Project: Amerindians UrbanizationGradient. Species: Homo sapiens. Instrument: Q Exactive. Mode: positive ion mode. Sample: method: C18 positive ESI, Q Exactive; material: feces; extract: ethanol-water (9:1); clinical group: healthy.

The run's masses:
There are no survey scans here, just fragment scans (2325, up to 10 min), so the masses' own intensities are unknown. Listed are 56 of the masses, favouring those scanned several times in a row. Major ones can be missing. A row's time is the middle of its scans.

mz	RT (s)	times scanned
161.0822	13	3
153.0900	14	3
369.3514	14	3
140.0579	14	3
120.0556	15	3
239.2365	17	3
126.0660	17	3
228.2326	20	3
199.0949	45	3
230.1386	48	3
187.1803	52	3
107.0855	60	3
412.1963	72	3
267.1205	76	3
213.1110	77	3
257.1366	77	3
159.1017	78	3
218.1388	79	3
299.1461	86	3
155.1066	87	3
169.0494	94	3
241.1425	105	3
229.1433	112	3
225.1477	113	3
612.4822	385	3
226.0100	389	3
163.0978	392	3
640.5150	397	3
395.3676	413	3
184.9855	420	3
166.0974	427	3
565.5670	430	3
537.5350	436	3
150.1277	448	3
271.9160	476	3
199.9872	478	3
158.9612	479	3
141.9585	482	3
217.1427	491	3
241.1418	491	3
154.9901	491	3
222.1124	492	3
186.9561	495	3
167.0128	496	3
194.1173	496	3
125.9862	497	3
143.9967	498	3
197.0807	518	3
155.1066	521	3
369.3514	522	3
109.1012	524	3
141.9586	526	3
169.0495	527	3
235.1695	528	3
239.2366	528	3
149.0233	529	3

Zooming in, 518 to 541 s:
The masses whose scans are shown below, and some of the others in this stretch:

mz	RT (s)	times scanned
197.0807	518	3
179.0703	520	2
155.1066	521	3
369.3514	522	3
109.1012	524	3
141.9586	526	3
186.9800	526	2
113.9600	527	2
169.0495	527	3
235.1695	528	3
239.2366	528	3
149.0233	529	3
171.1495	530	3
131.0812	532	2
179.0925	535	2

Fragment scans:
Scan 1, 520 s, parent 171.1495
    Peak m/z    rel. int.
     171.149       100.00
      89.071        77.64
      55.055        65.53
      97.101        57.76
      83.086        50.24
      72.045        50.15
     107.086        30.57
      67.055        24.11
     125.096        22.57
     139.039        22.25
Composition C9H19N2O+; not identified further.
Peaks:
  171.149: C9H19N2O+ precursor
  107.086: C8H11+
  97.101: C7H13+ loss of C2H6N2O
  89.071: C3H9N2O+ loss of C6H10
  83.086: C6H11+ loss of C3H8N2O
  72.045: C3H6NO+ loss of C6H13N
  67.055: C5H7+ loss of C4H12N2O
  55.055: C4H7+ loss of C5H12N2O

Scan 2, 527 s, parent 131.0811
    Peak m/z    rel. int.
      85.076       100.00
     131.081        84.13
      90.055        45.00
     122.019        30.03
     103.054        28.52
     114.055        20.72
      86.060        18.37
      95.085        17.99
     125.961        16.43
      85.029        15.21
Composition C5H11N2O2+; not identified further. Class: Carboxylic acids and derivatives.
Peaks:
  131.081: C5H11N2O2+ precursor
  114.055: C5H8NO2+ loss of NH3
  90.055: C3H8NO2+ loss of C2H3N
  86.060: C4H8NO+ loss of CH3NO
  85.076: C4H9N2+ loss of CH2O2
  85.029: C4H5O2+ loss of CH6N2

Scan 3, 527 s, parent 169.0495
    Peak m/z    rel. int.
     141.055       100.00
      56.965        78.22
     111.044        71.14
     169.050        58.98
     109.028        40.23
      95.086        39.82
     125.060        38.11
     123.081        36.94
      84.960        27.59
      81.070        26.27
Ion C8H9O4+, likely [M+H]+ of C8H8O4; structure open.
Peaks:
  169.050: C8H9O4+ precursor
  141.055: C7H9O3+ loss of CO
  125.060: C7H9O2+ loss of CO2
  111.044: C6H7O2+ loss of C2H2O2
  109.028: C6H5O2+ loss of C2H4O2
  81.070: C6H9+ loss of C2O4

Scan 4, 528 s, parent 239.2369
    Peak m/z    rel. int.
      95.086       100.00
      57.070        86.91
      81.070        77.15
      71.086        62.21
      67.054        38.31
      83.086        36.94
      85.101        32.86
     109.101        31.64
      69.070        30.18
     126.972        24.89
Composition C16H31O+; not identified further. Class: Fatty Acyls.
Peaks:
  109.101: C8H13+ loss of C8H18O
  95.086: C7H11+ loss of C9H20O
  85.101: C6H13+ loss of C10H18O
  83.086: C6H11+ loss of C10H20O
  81.070: C6H9+ loss of C10H22O
  71.086: C5H11+ loss of C11H20O
  69.070: C5H9+ loss of C11H22O
  67.054: C5H7+ loss of C11H24O
  57.070: C4H9+ loss of C12H22O

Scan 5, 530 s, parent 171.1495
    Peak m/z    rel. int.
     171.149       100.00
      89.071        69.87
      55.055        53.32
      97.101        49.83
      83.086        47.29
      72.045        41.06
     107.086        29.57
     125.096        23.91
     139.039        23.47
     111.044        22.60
Composition C9H19N2O+; not identified further.
Peaks:
  171.149: C9H19N2O+ precursor
  107.086: C8H11+
  97.101: C7H13+ loss of C2H6N2O
  89.071: C3H9N2O+ loss of C6H10
  83.086: C6H11+ loss of C3H8N2O
  72.045: C3H6NO+ loss of C6H13N
  55.055: C4H7+ loss of C5H12N2O

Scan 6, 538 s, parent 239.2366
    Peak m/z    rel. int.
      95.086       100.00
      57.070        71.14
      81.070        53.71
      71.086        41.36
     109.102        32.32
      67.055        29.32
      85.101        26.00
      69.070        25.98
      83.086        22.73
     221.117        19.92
Composition C16H31O+; not identified further. Class: Fatty Acyls.
Peaks:
  109.102: C8H13+ loss of C8H18O
  95.086: C7H11+ loss of C9H20O
  85.101: C6H13+ loss of C10H18O
  83.086: C6H11+ loss of C10H20O
  81.070: C6H9+ loss of C10H22O
  71.086: C5H11+ loss of C11H20O
  69.070: C5H9+ loss of C11H22O
  67.055: C5H7+ loss of C11H24O
  57.070: C4H9+ loss of C12H22O

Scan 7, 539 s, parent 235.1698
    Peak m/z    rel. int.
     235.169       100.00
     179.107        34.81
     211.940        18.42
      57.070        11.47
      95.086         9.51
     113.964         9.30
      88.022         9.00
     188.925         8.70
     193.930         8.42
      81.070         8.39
Composition C15H23O2+; not identified further.
Possible structures for C15H22O2 [M+H]+ (probability):
  3,5-Ditert-butyl-4-hydroxybenzaldehyde, CC(C)(C)c1cc(C=O)cc(C(C)(C)C)c1O, p=0.12
  C=C1CCC=C(C=O)CCC(C(=C)C)CC1O, p=0.06
  something else, p=0.82
Peaks:
  235.169: C15H23O2+ precursor
  179.107: C11H15O2+ loss of C4H8
  95.086: C7H11+ loss of C8H12O2
  81.070: C6H9+ loss of C9H14O2
  57.070: C4H9+ loss of C11H14O2

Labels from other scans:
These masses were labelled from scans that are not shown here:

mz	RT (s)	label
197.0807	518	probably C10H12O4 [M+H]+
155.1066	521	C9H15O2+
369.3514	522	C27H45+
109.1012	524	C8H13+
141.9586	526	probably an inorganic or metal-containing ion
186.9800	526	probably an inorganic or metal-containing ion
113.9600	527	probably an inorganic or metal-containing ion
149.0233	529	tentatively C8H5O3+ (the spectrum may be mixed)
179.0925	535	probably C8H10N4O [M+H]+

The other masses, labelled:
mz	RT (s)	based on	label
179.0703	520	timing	probably [M+H-H2O]+ of the molecule that gives 197.0807 (C10H12O4)
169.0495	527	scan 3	probably C8H8O4 [M+H]+
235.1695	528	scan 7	C15H23O2+
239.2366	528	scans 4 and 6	C16H31O+
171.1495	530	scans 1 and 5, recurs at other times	C9H19N2O+ (perhaps background, or a peak's tail)
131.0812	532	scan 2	C5H11N2O2+

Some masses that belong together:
- At 518 s, 2 masses probably come from one molecule, C10H12O4: 197.0807 [M+H]+ and 179.0703 [M+H-H2O]+.